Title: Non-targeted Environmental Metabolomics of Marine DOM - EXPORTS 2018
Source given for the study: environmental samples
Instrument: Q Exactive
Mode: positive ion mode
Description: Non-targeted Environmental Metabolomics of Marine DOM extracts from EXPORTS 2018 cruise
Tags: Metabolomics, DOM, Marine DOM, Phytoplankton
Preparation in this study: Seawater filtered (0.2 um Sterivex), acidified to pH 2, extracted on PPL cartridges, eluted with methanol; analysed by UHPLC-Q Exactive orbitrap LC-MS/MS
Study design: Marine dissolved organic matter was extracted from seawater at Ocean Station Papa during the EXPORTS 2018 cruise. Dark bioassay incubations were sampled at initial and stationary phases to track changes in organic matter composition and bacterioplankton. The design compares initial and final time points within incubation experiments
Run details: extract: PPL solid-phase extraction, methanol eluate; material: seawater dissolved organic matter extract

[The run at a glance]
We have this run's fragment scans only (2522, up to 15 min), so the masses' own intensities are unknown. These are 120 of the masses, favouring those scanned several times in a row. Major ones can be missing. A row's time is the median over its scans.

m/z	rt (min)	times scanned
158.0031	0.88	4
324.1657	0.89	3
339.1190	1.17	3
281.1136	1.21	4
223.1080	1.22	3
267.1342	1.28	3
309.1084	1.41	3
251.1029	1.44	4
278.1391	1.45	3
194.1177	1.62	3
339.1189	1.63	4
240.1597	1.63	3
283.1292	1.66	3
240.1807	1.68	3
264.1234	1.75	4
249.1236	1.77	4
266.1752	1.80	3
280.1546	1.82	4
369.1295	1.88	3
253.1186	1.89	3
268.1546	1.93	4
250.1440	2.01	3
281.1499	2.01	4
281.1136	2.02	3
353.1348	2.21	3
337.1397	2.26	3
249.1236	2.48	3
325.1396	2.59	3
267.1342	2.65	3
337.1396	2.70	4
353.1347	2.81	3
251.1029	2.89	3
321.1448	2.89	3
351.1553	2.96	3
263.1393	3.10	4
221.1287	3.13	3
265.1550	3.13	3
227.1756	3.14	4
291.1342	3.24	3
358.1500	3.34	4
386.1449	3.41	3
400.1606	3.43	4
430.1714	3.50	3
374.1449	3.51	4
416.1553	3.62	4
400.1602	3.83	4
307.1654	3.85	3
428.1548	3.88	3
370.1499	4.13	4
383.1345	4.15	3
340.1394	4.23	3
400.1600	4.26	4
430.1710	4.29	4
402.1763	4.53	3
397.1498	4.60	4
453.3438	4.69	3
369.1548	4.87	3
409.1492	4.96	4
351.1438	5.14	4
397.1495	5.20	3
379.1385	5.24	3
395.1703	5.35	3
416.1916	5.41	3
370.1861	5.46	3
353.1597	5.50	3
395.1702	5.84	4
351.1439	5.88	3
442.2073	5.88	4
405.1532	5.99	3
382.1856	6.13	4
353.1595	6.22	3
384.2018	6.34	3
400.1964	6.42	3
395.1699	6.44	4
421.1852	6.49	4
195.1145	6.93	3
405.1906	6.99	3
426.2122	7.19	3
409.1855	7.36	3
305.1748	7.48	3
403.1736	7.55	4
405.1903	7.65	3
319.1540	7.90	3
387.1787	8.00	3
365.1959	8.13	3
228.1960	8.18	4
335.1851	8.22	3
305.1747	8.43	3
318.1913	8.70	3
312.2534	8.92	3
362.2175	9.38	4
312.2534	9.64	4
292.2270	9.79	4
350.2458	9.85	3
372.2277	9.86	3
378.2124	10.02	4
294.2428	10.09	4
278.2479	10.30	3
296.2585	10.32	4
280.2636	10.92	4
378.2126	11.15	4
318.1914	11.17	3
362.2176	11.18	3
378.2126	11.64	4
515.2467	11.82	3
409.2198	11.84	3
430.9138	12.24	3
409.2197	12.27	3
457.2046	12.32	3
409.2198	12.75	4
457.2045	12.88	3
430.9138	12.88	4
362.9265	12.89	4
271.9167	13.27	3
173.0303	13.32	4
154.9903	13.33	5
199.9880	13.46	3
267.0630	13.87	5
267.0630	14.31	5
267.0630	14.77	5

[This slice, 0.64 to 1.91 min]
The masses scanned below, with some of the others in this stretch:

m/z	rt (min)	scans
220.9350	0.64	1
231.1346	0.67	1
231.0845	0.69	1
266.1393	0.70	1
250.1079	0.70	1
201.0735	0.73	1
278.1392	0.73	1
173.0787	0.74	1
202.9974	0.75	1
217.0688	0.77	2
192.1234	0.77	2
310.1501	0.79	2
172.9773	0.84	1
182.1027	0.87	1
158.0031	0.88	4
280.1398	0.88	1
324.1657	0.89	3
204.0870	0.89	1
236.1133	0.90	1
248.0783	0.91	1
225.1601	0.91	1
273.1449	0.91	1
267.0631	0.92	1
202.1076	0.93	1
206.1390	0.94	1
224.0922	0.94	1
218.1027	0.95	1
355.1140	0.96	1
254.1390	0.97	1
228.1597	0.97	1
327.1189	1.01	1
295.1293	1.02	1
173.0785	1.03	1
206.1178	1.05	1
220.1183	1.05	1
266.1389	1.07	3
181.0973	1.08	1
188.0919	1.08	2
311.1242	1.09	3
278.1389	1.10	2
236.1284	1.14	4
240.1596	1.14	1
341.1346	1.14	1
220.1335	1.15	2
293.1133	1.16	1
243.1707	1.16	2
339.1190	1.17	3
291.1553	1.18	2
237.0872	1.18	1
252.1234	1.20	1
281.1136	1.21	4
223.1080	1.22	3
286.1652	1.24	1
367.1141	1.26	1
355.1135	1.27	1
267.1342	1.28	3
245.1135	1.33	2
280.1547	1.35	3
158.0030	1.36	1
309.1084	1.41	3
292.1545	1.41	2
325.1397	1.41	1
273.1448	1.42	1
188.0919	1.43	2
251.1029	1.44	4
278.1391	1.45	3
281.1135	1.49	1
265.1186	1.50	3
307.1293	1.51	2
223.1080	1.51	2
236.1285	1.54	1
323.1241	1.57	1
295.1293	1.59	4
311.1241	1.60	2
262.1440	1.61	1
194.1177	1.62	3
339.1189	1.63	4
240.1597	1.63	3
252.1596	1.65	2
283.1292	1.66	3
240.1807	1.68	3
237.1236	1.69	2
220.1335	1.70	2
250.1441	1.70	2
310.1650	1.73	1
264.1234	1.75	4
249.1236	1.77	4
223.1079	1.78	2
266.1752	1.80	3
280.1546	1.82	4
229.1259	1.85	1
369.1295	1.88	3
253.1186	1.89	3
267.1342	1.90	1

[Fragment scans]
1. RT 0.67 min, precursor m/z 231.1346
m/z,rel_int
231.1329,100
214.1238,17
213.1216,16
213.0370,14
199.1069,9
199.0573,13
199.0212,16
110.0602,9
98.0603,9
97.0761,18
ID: By mass alone: 110.0602 C6H8NO+, 98.0603 C5H8NO+, 97.0761 C5H9N2+.

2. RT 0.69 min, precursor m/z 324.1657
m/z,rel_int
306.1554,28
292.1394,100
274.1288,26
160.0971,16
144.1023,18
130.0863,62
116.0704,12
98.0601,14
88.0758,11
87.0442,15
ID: The ion is C13H26NO8+. Likely class: Organooxygen compounds.
Assigned peaks: 87.0442 = C4H7O2+; 88.0758 = C4H10NO+; 98.0601 = C5H8NO+; 116.0704 = C5H10NO2+; 130.0863 = C6H12NO2+ loss of C7H14O6; 144.1023 = C7H14NO2+ loss of C6H12O6; 160.0971 = C7H14NO3+ loss of C6H12O5; 274.1288 = C12H20NO6+; 292.1394 = C12H22NO7+ loss of CH4O; 306.1554 = C13H24NO7+ loss of H2O

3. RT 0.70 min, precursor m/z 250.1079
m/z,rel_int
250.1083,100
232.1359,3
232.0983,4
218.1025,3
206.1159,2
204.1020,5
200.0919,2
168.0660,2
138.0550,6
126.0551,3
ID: Ion C13H16NO4+, likely [M+H]+ of C13H15NO4; structure open.
Assigned peaks: 126.0551 = C6H8NO2+ loss of C7H8O2; 138.0550 = C7H8NO2+ loss of C6H8O2; 168.0660 = C8H10NO3+ loss of C5H6O; 200.0919 = C9H14NO4+ loss of C4H2; 204.1020 = C12H14NO2+ loss of CH2O2; 250.1083 = C13H16NO4+ (precursor)

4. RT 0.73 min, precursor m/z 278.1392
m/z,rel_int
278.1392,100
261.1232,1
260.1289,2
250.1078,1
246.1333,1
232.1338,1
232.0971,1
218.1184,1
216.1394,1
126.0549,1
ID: The ion is C15H20NO4+.
Assigned peaks: 126.0549 = C6H8NO2+ loss of C9H12O2; 216.1394 = C14H18NO+ loss of CH2O3; 218.1184 = C13H16NO2+ loss of C2H4O2; 232.0971 = C13H14NO3+ loss of C2H6O; 232.1338 = C14H18NO2+ loss of CH2O2; 250.1078 = C13H16NO4+ loss of C2H4; 260.1289 = C15H18NO3+ loss of H2O; 278.1392 = C15H20NO4+ (precursor)

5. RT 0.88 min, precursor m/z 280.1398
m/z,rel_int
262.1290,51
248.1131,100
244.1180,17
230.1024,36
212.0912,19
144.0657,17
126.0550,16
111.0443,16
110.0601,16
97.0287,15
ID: Ion C11H22NO7+, likely [M+H]+ of C11H21NO7; structure open.
Assigned peaks: 97.0287 = C5H5O2+; 110.0601 = C6H8NO+; 111.0443 = C6H7O2+; 126.0550 = C6H8NO2+; 144.0657 = C6H10NO3+ loss of C5H12O4; 212.0912 = C10H14NO4+; 230.1024 = C10H16NO5+; 244.1180 = C11H18NO5+ loss of 2 H2O; 248.1131 = C10H18NO6+ loss of CH4O; 262.1290 = C11H20NO6+ loss of H2O

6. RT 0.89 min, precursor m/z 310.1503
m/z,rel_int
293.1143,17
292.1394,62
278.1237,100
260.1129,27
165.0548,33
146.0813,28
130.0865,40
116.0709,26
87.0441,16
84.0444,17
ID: The ion is C12H24NO8+.
Assigned peaks: 84.0444 = C4H6NO+; 87.0441 = C4H7O2+; 116.0709 = C5H10NO2+ loss of C7H14O6; 130.0865 = C6H12NO2+ loss of C6H12O6; 146.0813 = C6H12NO3+ loss of C6H12O5; 165.0548 = C9H9O3+; 260.1129 = C11H18NO6+; 278.1237 = C11H20NO7+ loss of CH4O; 292.1394 = C12H22NO7+ loss of H2O

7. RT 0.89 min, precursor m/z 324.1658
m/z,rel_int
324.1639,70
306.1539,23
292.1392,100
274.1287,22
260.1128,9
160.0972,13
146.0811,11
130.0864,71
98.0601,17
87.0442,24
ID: The ion is C13H26NO8+.
Assigned peaks: 87.0442 = C4H7O2+; 98.0601 = C5H8NO+; 130.0864 = C6H12NO2+ loss of C7H14O6; 146.0811 = C6H12NO3+ loss of C7H14O5; 160.0972 = C7H14NO3+ loss of C6H12O5; 260.1128 = C11H18NO6+; 274.1287 = C12H20NO6+; 292.1392 = C12H22NO7+ loss of CH4O; 324.1639 = C13H26NO8+ (precursor)

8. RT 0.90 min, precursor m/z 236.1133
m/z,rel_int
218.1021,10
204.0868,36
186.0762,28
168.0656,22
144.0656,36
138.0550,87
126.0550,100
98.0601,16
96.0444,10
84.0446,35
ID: [M+H]+ of C9H17NO6; probably Methyl 2-acetamido-2-deoxy-glucopyranoside, COC1OC(CO)C(O)C(O)C1NC(C)=O or a near isomer. Likely class: Organooxygen compounds.
Assigned peaks: 84.0446 = C4H6NO+ loss of C5H12O5; 96.0444 = C5H6NO+; 98.0601 = C5H8NO+ loss of C4H10O5; 126.0550 = C6H8NO2+; 138.0550 = C7H8NO2+; 144.0656 = C6H10NO3+ loss of C3H8O3; 168.0656 = C8H10NO3+; 186.0762 = C8H12NO4+; 204.0868 = C8H14NO5+ loss of CH4O; 218.1021 = C9H16NO5+ loss of H2O

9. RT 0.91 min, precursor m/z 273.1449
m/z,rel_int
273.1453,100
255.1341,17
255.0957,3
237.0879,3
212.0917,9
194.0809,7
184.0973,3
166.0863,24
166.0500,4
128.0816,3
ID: The ion is C12H21N2O5+.
Assigned peaks: 166.0863 = C9H12NO2+ loss of C3H9NO3; 184.0973 = C9H14NO3+ loss of C3H7NO2; 194.0809 = C10H12NO3+; 212.0917 = C10H14NO4+ loss of C2H7NO; 255.1341 = C12H19N2O4+ loss of H2O; 273.1453 = C12H21N2O5+ (precursor)

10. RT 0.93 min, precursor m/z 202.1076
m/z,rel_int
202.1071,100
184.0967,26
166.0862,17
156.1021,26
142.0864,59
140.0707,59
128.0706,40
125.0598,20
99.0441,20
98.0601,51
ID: The ion is C9H16NO4+.
Assigned peaks: 98.0601 = C5H8NO+ loss of C4H8O3; 99.0441 = C5H7O2+ loss of C4H9NO2; 125.0598 = C7H9O2+ loss of C2H7NO2; 128.0706 = C6H10NO2+ loss of C3H6O2; 140.0707 = C7H10NO2+ loss of C2H6O2; 142.0864 = C7H12NO2+ loss of C2H4O2; 156.1021 = C8H14NO2+ loss of CH2O2; 166.0862 = C9H12NO2+ loss of 2 H2O; 184.0967 = C9H14NO3+ loss of H2O; 202.1071 = C9H16NO4+ (precursor)

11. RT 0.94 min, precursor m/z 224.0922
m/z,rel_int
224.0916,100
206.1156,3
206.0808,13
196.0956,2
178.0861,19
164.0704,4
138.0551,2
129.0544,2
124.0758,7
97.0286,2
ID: Ion C11H14NO4+, likely [M+H]+ of C11H13NO4; structure open.
Assigned peaks: 97.0286 = C5H5O2+ loss of C6H9NO2; 124.0758 = C7H10NO+ loss of C4H4O3; 129.0544 = C6H9O3+ loss of C5H5NO; 138.0551 = C7H8NO2+ loss of C4H6O2; 164.0704 = C9H10NO2+ loss of C2H4O2; 178.0861 = C10H12NO2+ loss of CH2O2; 206.0808 = C11H12NO3+ loss of H2O; 224.0916 = C11H14NO4+ (precursor)

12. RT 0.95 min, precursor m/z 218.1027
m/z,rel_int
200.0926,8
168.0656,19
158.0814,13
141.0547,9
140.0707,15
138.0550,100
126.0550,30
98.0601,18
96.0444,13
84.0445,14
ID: Appears at about the same time as scan 8, and together they fit one molecule, C9H17NO6, as [M+H]+ there and [M+H-H2O]+ here. So this ion is probably C9H16NO5+.
Assigned peaks: 84.0445 = C4H6NO+ loss of C5H10O4; 96.0444 = C5H6NO+ loss of C4H10O4; 98.0601 = C5H8NO+ loss of C4H8O4; 126.0550 = C6H8NO2+ loss of C3H8O3; 138.0550 = C7H8NO2+; 140.0707 = C7H10NO2+ loss of C2H6O3; 141.0547 = C7H9O3+ loss of C2H7NO2; 158.0814 = C7H12NO3+ loss of C2H4O2; 168.0656 = C8H10NO3+; 200.0926 = C9H14NO4+ loss of H2O

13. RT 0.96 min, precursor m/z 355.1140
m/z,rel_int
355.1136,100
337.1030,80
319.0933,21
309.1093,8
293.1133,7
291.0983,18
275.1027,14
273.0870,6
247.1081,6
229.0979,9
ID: Ion C15H19N2O8+, likely [M+H]+ of C15H18N2O8; structure open.
Candidates for C15H18N2O8 [M+H]+, with the chance of each: O=C(O)CCCC(NC=CC1=CC(C(=O)O)=NC(C(=O)O)C1)C(=O)O (in silico) (0.08); Nc1c(CC(=O)O)c(N)c(CC(=O)O)c(CC(=O)O)c1CCC(=O)O (0.04); Nc1c(CCC(=O)O)c(CC(=O)O)c(N)c(CC(=O)O)c1CC(=O)O (0.03); other (0.85)
Assigned peaks: 229.0979 = C13H13N2O2+ loss of C2H6O6; 247.1081 = C13H15N2O3+ loss of C2H4O5; 273.0870 = C14H13N2O4+; 275.1027 = C14H15N2O4+ loss of CH4O4; 291.0983 = C14H15N2O5+ loss of CH2O2 + H2O; 293.1133 = C14H17N2O5+ loss of CH2O3; 309.1093 = C14H17N2O6+ loss of CH2O2; 319.0933 = C15H15N2O6+ loss of 2 H2O; 337.1030 = C15H17N2O7+ loss of H2O; 355.1136 = C15H19N2O8+ (precursor)

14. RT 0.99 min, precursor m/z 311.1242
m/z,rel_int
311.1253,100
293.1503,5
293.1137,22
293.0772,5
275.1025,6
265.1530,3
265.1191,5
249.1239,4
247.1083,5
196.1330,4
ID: Ion C14H19N2O6+, likely [M+H]+ of C14H18N2O6; structure open.
Assigned peaks: 196.1330 = C11H18NO2+ loss of C3HNO4; 247.1083 = C13H15N2O3+ loss of CH2O2 + H2O; 249.1239 = C13H17N2O3+ loss of CH2O3; 265.1191 = C13H17N2O4+ loss of CH2O2; 275.1025 = C14H15N2O4+ loss of 2 H2O; 293.1137 = C14H17N2O5+ loss of H2O; 311.1253 = C14H19N2O6+ (precursor)

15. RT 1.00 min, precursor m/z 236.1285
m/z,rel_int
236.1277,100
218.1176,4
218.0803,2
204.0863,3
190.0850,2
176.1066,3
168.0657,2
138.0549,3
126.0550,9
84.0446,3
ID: The ion is C13H18NO3+.
Assigned peaks: 84.0446 = C4H6NO+ loss of C9H12O2; 126.0550 = C6H8NO2+ loss of C7H10O; 138.0549 = C7H8NO2+ loss of C6H10O; 168.0657 = C8H10NO3+ loss of C5H8; 176.1066 = C11H14NO+ loss of C2H4O2; 218.1176 = C13H16NO2+ loss of H2O; 236.1277 = C13H18NO3+ (precursor)

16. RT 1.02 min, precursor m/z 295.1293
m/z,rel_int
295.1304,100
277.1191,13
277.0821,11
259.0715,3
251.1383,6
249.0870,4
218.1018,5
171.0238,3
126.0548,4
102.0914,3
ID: The ion is C14H19N2O5+.
Assigned peaks: 102.0914 = C5H12NO+ loss of C9H7NO4; 126.0548 = C6H8NO2+ loss of C8H11NO3; 218.1018 = C9H16NO5+ loss of C5H3N; 249.0870 = C12H13N2O4+ loss of C2H6O; 251.1383 = C13H19N2O3+ loss of CO2; 277.1191 = C14H17N2O4+ loss of H2O; 295.1304 = C14H19N2O5+ (precursor)

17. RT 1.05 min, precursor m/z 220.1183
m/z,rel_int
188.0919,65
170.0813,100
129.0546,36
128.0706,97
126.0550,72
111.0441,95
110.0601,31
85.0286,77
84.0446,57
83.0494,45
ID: Ion C9H18NO5+, likely [M+H]+ of C9H17NO5; structure open. Likely class: Organooxygen compounds.
Assigned peaks: 83.0494 = C5H7O+ loss of C4H11NO4; 84.0446 = C4H6NO+ loss of C5H12O4; 85.0286 = C4H5O2+ loss of C5H13NO3; 110.0601 = C6H8NO+; 111.0441 = C6H7O2+; 126.0550 = C6H8NO2+; 128.0706 = C6H10NO2+ loss of C3H8O3; 129.0546 = C6H9O3+ loss of C3H9NO2; 170.0813 = C8H12NO3+; 188.0919 = C8H14NO4+ loss of CH4O

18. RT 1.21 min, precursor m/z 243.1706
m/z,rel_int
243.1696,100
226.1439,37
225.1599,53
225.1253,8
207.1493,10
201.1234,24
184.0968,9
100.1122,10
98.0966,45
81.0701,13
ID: The ion is C12H23N2O3+.
Assigned peaks: 81.0701 = C6H9+ loss of C6H14N2O3; 98.0966 = C6H12N+ loss of C6H11NO3; 100.1122 = C6H14N+ loss of C6H9NO3; 184.0968 = C9H14NO3+ loss of C3H9N; 201.1234 = C9H17N2O3+ loss of C3H6; 207.1493 = C12H19N2O+ loss of 2 H2O; 225.1599 = C12H21N2O2+ loss of H2O; 226.1439 = C12H20NO3+ loss of NH3; 243.1696 = C12H23N2O3+ (precursor)

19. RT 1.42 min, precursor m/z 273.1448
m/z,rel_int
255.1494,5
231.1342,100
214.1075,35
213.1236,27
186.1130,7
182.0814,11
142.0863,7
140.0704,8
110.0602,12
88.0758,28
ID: The ion is C12H21N2O5+.
Assigned peaks: 88.0758 = C4H10NO+ loss of C8H11NO4; 110.0602 = C6H8NO+ loss of C6H13NO4; 140.0704 = C7H10NO2+ loss of C5H11NO3; 142.0863 = C7H12NO2+ loss of C5H9NO3; 182.0814 = C9H12NO3+ loss of C3H9NO2; 186.1130 = C9H16NO3+ loss of C3H5NO2; 213.1236 = C10H17N2O3+ loss of C2H4O2; 214.1075 = C10H16NO4+ loss of C2H5NO; 231.1342 = C10H19N2O4+ loss of C2H2O

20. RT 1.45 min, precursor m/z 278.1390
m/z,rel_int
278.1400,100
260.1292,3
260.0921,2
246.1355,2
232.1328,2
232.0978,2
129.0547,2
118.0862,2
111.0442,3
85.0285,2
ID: The ion is C15H20NO4+.
Assigned peaks: 85.0285 = C4H5O2+ loss of C11H15NO2; 111.0442 = C6H7O2+ loss of C9H13NO2; 118.0862 = C5H12NO2+ loss of C10H8O2; 129.0547 = C6H9O3+ loss of C9H11NO; 232.0978 = C13H14NO3+ loss of C2H6O; 232.1328 = C14H18NO2+ loss of CH2O2; 260.1292 = C15H18NO3+ loss of H2O; 278.1400 = C15H20NO4+ (precursor)

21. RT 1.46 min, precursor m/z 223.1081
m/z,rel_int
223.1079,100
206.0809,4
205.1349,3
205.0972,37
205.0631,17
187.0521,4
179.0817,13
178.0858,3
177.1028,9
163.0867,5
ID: The ion is C11H15N2O3+.
Assigned peaks: 163.0867 = C9H11N2O+ loss of C2H4O2; 177.1028 = C10H13N2O+ loss of CH2O2; 178.0858 = C10H12NO2+ loss of CH3NO; 179.0817 = C9H11N2O2+ loss of C2H4O; 205.0972 = C11H13N2O2+ loss of H2O; 206.0809 = C11H12NO3+ loss of NH3; 223.1079 = C11H15N2O3+ (precursor)

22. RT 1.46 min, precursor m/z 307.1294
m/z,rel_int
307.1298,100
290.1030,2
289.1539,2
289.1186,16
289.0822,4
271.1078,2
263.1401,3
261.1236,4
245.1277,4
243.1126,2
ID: The ion is C15H19N2O5+.
Assigned peaks: 243.1126 = C14H15N2O2+ loss of CH2O2 + H2O; 245.1277 = C14H17N2O2+ loss of CH2O3; 261.1236 = C14H17N2O3+ loss of CH2O2; 263.1401 = C14H19N2O3+ loss of CO2; 271.1078 = C15H15N2O3+ loss of 2 H2O; 289.1186 = C15H17N2O4+ loss of H2O; 290.1030 = C15H16NO5+ loss of NH3; 307.1298 = C15H19N2O5+ (precursor)

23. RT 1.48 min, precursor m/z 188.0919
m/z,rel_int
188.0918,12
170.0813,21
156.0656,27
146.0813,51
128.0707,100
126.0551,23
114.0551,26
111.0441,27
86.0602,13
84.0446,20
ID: The ion is C8H14NO4+. Likely class: Organooxygen compounds.
Assigned peaks: 84.0446 = C4H6NO+ loss of C4H8O3; 86.0602 = C4H8NO+ loss of C4H6O3; 111.0441 = C6H7O2+ loss of C2H7NO2; 114.0551 = C5H8NO2+ loss of C3H6O2; 126.0551 = C6H8NO2+ loss of C2H6O2; 128.0707 = C6H10NO2+ loss of C2H4O2; 146.0813 = C6H12NO3+ loss of C2H2O; 156.0656 = C7H10NO3+ loss of CH4O; 170.0813 = C8H12NO3+ loss of H2O; 188.0918 = C8H14NO4+ (precursor)

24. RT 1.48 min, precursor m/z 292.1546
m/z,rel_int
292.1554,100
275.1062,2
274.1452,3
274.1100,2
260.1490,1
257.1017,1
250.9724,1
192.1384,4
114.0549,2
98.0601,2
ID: The ion is C16H22NO4+.
Assigned peaks: 98.0601 = C5H8NO+ loss of C11H14O3; 114.0549 = C5H8NO2+ loss of C11H14O2; 192.1384 = C12H18NO+ loss of C4H4O3; 292.1554 = C16H22NO4+ (precursor)

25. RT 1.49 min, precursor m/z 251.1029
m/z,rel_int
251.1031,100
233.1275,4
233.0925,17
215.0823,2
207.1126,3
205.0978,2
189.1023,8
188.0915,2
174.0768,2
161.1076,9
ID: The ion is C12H15N2O4+.
Assigned peaks: 161.1076 = C10H13N2+ loss of C2H2O4; 174.0768 = C7H12NO4+ loss of C5H3N; 189.1023 = C11H13N2O+ loss of CH2O3; 205.0978 = C11H13N2O2+ loss of CH2O2; 207.1126 = C11H15N2O2+ loss of CO2; 215.0823 = C12H11N2O2+ loss of 2 H2O; 233.0925 = C12H13N2O3+ loss of H2O; 251.1031 = C12H15N2O4+ (precursor)

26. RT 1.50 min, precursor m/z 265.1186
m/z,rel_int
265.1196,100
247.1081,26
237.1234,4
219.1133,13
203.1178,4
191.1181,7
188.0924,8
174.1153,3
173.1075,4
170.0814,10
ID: The ion is C13H17N2O4+.
Assigned peaks: 170.0814 = C8H12NO3+ loss of C5H5NO; 173.1075 = C11H13N2+ loss of C2H4O4; 174.1153 = C11H14N2+•; 188.0924 = C8H14NO4+ loss of C5H3N; 191.1181 = C11H15N2O+ loss of C2H2O3; 203.1178 = C12H15N2O+ loss of CH2O3; 219.1133 = C12H15N2O2+ loss of CH2O2; 237.1234 = C12H17N2O3+ loss of CO; 247.1081 = C13H15N2O3+ loss of H2O; 265.1196 = C13H17N2O4+ (precursor)

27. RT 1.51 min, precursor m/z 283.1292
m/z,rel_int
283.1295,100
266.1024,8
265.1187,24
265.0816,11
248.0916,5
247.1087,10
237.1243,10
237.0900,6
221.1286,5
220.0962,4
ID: The ion is C13H19N2O5+.
Assigned peaks: 220.0962 = C12H14NO3+ loss of CH5NO2; 221.1286 = C12H17N2O2+ loss of CH2O3; 237.1243 = C12H17N2O3+ loss of CH2O2; 247.1087 = C13H15N2O3+ loss of 2 H2O; 248.0916 = C13H14NO4+ loss of H2O + NH3; 265.1187 = C13H17N2O4+ loss of H2O; 266.1024 = C13H16NO5+ loss of NH3; 283.1295 = C13H19N2O5+ (precursor)

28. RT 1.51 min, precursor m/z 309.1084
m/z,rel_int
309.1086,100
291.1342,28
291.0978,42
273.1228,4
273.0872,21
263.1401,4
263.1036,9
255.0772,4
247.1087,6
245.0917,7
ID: The ion is C14H17N2O6+.
Assigned peaks: 245.0917 = C13H13N2O3+ loss of CH2O2 + H2O; 247.1087 = C13H15N2O3+ loss of CH2O3; 255.0772 = C14H11N2O3+ loss of 3 H2O; 263.1036 = C13H15N2O4+ loss of CH2O2; 273.0872 = C14H13N2O4+ loss of 2 H2O; 291.0978 = C14H15N2O5+ loss of H2O; 309.1086 = C14H17N2O6+ (precursor)

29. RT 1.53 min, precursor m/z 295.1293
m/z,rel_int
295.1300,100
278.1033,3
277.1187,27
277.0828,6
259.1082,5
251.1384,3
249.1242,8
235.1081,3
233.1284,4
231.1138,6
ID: The ion is C14H19N2O5+.
Assigned peaks: 231.1138 = C13H15N2O2+ loss of CH2O2 + H2O; 233.1284 = C13H17N2O2+ loss of CH2O3; 235.1081 = C12H15N2O3+ loss of C2H4O2; 249.1242 = C13H17N2O3+ loss of CH2O2; 251.1384 = C13H19N2O3+ loss of CO2; 259.1082 = C14H15N2O3+ loss of 2 H2O; 277.1187 = C14H17N2O4+ loss of H2O; 278.1033 = C14H16NO5+ loss of NH3; 295.1300 = C14H19N2O5+ (precursor)

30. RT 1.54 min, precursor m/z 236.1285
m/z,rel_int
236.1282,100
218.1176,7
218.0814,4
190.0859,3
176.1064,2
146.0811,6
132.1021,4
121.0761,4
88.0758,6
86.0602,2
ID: Ion C13H18NO3+, likely [M+H]+ of C13H17NO3; structure open.
Assigned peaks: 86.0602 = C4H8NO+ loss of C9H10O2; 88.0758 = C4H10NO+ loss of C9H8O2; 132.1021 = C6H14NO2+ loss of C7H4O; 146.0811 = C6H12NO3+ loss of C7H6; 176.1064 = C11H14NO+ loss of C2H4O2; 190.0859 = C11H12NO2+ loss of C2H6O; 218.1176 = C13H16NO2+ loss of H2O; 236.1282 = C13H18NO3+ (precursor)

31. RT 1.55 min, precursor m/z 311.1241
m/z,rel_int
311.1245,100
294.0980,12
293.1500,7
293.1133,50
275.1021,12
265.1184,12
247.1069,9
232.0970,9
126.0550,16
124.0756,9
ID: Ion C14H19N2O6+, likely [M+H]+ of C14H18N2O6; structure open.
Assigned peaks: 124.0756 = C7H10NO+ loss of C7H9NO5; 126.0550 = C6H8NO2+ loss of C8H11NO4; 232.0970 = C13H14NO3+ loss of CH5NO3; 247.1069 = C13H15N2O3+ loss of CH2O2 + H2O; 265.1184 = C13H17N2O4+ loss of CH2O2; 275.1021 = C14H15N2O4+ loss of 2 H2O; 293.1133 = C14H17N2O5+ loss of H2O; 294.0980 = C14H16NO6+ loss of NH3; 311.1245 = C14H19N2O6+ (precursor)

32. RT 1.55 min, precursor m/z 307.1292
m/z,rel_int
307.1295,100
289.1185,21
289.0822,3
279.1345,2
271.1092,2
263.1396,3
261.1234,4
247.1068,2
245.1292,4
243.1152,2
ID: The ion is C15H19N2O5+.
Assigned peaks: 245.1292 = C14H17N2O2+ loss of CH2O3; 261.1234 = C14H17N2O3+ loss of CH2O2; 263.1396 = C14H19N2O3+ loss of CO2; 279.1345 = C14H19N2O4+ loss of CO; 289.1185 = C15H17N2O4+ loss of H2O; 307.1295 = C15H19N2O5+ (precursor)

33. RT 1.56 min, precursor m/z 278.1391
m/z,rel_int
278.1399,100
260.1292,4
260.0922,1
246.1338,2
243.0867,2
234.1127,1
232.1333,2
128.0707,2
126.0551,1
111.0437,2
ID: The ion is C15H20NO4+.
Assigned peaks: 111.0437 = C6H7O2+ loss of C9H13NO2; 126.0551 = C6H8NO2+ loss of C9H12O2; 128.0707 = C6H10NO2+ loss of C9H10O2; 232.1333 = C14H18NO2+ loss of CH2O2; 234.1127 = C13H16NO3+ loss of C2H4O; 260.1292 = C15H18NO3+ loss of H2O; 278.1399 = C15H20NO4+ (precursor)

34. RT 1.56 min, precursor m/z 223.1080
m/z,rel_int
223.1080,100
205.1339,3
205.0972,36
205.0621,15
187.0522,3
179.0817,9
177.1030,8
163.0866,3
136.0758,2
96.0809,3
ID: The ion is C11H15N2O3+.
Assigned peaks: 96.0809 = C6H10N+ loss of C5H5NO3; 136.0758 = C8H10NO+ loss of C3H5NO2; 163.0866 = C9H11N2O+ loss of C2H4O2; 177.1030 = C10H13N2O+ loss of CH2O2; 179.0817 = C9H11N2O2+ loss of C2H4O; 205.0972 = C11H13N2O2+ loss of H2O; 223.1080 = C11H15N2O3+ (precursor)

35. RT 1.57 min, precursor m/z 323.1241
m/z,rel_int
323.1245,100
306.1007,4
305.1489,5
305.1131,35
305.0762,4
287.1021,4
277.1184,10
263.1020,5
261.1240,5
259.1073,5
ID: The ion is C15H19N2O6+.
Assigned peaks: 259.1073 = C14H15N2O3+ loss of CH2O2 + H2O; 261.1240 = C14H17N2O3+ loss of CH2O3; 263.1020 = C13H15N2O4+ loss of C2H4O2; 277.1184 = C14H17N2O4+ loss of CH2O2; 287.1021 = C15H15N2O4+ loss of 2 H2O; 305.1131 = C15H17N2O5+ loss of H2O; 323.1245 = C15H19N2O6+ (precursor)

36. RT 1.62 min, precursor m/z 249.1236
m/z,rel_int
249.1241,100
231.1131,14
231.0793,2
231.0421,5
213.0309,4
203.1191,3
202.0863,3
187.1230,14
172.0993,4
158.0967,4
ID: The ion is C13H17N2O3+.
Assigned peaks: 158.0967 = C11H12N+ loss of C2H5NO3; 172.0993 = C11H12N2+•; 187.1230 = C12H15N2+ loss of CH2O3; 202.0863 = C12H12NO2+ loss of CH5NO; 231.1131 = C13H15N2O2+ loss of H2O; 249.1241 = C13H17N2O3+ (precursor)

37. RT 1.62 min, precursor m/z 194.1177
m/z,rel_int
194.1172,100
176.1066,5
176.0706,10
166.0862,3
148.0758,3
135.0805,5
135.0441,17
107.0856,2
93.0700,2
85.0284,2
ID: The ion is C11H16NO2+.
Assigned peaks: 85.0284 = C4H5O2+ loss of C7H11N; 93.0700 = C7H9+ loss of C4H7NO2; 107.0856 = C8H11+ loss of C3H5NO2; 135.0441 = C8H7O2+ loss of C3H9N; 135.0805 = C9H11O+ loss of C2H5NO; 148.0758 = C9H10NO+ loss of C2H6O; 166.0862 = C9H12NO2+ loss of C2H4; 176.1066 = C11H14NO+ loss of H2O; 194.1172 = C11H16NO2+ (precursor)

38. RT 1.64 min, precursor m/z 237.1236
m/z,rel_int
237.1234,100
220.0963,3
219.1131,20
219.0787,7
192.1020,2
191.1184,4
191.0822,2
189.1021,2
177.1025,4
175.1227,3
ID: The ion is C12H17N2O3+.
Assigned peaks: 175.1227 = C11H15N2+ loss of CH2O3; 177.1025 = C10H13N2O+ loss of C2H4O2; 189.1021 = C11H13N2O+ loss of CH4O2; 191.0822 = C10H11N2O2+ loss of C2H6O; 191.1184 = C11H15N2O+ loss of CH2O2; 192.1020 = C11H14NO2+ loss of CH3NO; 219.1131 = C12H15N2O2+ loss of H2O; 220.0963 = C12H14NO3+ loss of NH3; 237.1234 = C12H17N2O3+ (precursor)

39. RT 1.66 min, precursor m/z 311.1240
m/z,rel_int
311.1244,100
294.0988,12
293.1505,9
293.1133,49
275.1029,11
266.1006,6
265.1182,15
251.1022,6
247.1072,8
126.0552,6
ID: Ion C14H19N2O6+, likely [M+H]+ of C14H18N2O6; structure open.
Assigned peaks: 126.0552 = C6H8NO2+ loss of C8H11NO4; 247.1072 = C13H15N2O3+ loss of CH2O2 + H2O; 251.1022 = C12H15N2O4+ loss of C2H4O2; 265.1182 = C13H17N2O4+ loss of CH2O2; 275.1029 = C14H15N2O4+ loss of 2 H2O; 293.1133 = C14H17N2O5+ loss of H2O; 311.1244 = C14H19N2O6+ (precursor)

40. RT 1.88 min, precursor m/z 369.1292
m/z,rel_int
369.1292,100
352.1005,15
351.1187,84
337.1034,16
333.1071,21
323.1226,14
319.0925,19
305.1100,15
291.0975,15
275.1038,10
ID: Ion C16H21N2O8+, likely [M+H]+ of C16H20N2O8; structure open.
Assigned peaks: 275.1038 = C14H15N2O4+ loss of C2H6O4; 291.0975 = C14H15N2O5+ loss of C2H6O3; 305.1100 = C12H19NO8+•; 319.0925 = C15H15N2O6+; 337.1034 = C15H17N2O7+ loss of CH4O; 351.1187 = C16H19N2O7+ loss of H2O; 369.1292 = C16H21N2O8+ (precursor)

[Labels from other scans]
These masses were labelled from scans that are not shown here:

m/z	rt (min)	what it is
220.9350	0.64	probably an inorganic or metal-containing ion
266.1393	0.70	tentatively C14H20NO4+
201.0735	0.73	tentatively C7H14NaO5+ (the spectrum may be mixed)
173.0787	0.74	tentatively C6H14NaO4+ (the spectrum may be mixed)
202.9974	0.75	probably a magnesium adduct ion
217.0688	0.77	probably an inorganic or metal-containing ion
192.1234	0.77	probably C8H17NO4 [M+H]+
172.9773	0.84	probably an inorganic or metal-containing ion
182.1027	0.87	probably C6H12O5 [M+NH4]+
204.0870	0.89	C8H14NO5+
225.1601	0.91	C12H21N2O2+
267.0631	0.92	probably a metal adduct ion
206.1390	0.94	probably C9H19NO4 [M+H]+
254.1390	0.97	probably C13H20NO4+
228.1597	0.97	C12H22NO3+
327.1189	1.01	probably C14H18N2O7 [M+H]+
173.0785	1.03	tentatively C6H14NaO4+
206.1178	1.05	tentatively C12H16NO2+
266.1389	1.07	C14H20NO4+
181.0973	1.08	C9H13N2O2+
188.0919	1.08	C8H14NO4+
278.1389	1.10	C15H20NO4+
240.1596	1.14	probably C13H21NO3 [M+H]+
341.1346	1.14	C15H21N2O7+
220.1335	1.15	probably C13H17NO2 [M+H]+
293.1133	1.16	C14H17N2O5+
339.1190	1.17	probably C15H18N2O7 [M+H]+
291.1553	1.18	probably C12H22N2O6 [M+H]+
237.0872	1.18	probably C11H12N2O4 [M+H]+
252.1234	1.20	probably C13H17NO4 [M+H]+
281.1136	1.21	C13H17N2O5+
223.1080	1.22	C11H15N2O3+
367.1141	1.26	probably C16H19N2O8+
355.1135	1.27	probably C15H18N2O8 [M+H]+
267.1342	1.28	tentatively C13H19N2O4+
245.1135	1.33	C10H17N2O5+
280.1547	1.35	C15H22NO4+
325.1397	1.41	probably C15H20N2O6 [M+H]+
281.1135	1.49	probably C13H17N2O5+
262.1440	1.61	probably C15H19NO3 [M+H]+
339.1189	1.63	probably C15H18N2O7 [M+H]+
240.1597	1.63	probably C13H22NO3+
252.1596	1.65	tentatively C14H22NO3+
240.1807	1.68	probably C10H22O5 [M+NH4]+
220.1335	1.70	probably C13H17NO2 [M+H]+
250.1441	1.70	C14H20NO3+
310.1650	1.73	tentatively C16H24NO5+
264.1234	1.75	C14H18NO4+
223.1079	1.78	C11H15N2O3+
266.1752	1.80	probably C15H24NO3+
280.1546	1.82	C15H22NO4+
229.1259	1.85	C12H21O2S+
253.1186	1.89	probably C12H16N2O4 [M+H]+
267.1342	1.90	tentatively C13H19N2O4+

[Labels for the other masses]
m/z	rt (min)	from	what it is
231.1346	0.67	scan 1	unknown
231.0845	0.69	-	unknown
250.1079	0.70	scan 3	probably C13H15NO4 [M+H]+
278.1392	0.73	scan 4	C15H20NO4+
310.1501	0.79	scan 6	C12H24NO8+
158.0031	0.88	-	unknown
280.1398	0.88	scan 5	probably C11H21NO7 [M+H]+
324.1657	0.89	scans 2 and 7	C13H26NO8+
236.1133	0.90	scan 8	likely Methyl 2-acetamido-2-deoxy-glucopyranoside or an isomer, C9H17NO6 [M+H]+
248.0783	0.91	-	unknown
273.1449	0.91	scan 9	C12H21N2O5+
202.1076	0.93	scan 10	C9H16NO4+
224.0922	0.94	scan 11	probably C11H13NO4 [M+H]+
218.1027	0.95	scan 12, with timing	probably [M+H-H2O]+ of the molecule that gives 236.1133 (likely Methyl 2-acetamido-2-deoxy-glucopyranoside or an isomer)
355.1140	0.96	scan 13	probably C15H18N2O8 [M+H]+
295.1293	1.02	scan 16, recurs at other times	C14H19N2O5+ (perhaps background, or a peak's tail)
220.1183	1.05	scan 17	probably C9H17NO5 [M+H]+
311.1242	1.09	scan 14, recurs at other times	probably C14H18N2O6 [M+H]+ (perhaps background, or a peak's tail)
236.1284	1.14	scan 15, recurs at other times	C13H18NO3+ (perhaps background, or a peak's tail)
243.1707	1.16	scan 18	C12H23N2O3+
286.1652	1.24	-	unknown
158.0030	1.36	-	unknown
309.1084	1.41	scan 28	C14H17N2O6+
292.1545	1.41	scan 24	C16H22NO4+
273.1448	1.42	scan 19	C12H21N2O5+
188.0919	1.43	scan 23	C8H14NO4+
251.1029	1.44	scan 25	C12H15N2O4+
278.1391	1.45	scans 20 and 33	C15H20NO4+
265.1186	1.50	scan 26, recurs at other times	C13H17N2O4+ (perhaps background, or a peak's tail)
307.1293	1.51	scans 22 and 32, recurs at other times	C15H19N2O5+ (perhaps background, or a peak's tail)
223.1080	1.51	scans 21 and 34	C11H15N2O3+
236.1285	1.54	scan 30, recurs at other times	probably C13H17NO3 [M+H]+ (perhaps background, or a peak's tail)
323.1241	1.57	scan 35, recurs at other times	C15H19N2O6+ (perhaps background, or a peak's tail)
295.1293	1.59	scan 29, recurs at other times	C14H19N2O5+ (perhaps background, or a peak's tail)
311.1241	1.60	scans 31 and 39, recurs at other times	probably C14H18N2O6 [M+H]+ (perhaps background, or a peak's tail)
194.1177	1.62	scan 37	C11H16NO2+
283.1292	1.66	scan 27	C13H19N2O5+
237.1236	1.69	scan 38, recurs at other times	C12H17N2O3+ (perhaps background, or a peak's tail)
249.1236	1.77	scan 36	C13H17N2O3+
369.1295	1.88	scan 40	probably C16H20N2O8 [M+H]+

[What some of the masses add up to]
- At 0.90 min, 2 masses probably come from one molecule, likely Methyl 2-acetamido-2-deoxy-glucopyranoside or an isomer (C9H17NO6): 236.1133 [M+H]+ and 218.1027 [M+H-H2O]+.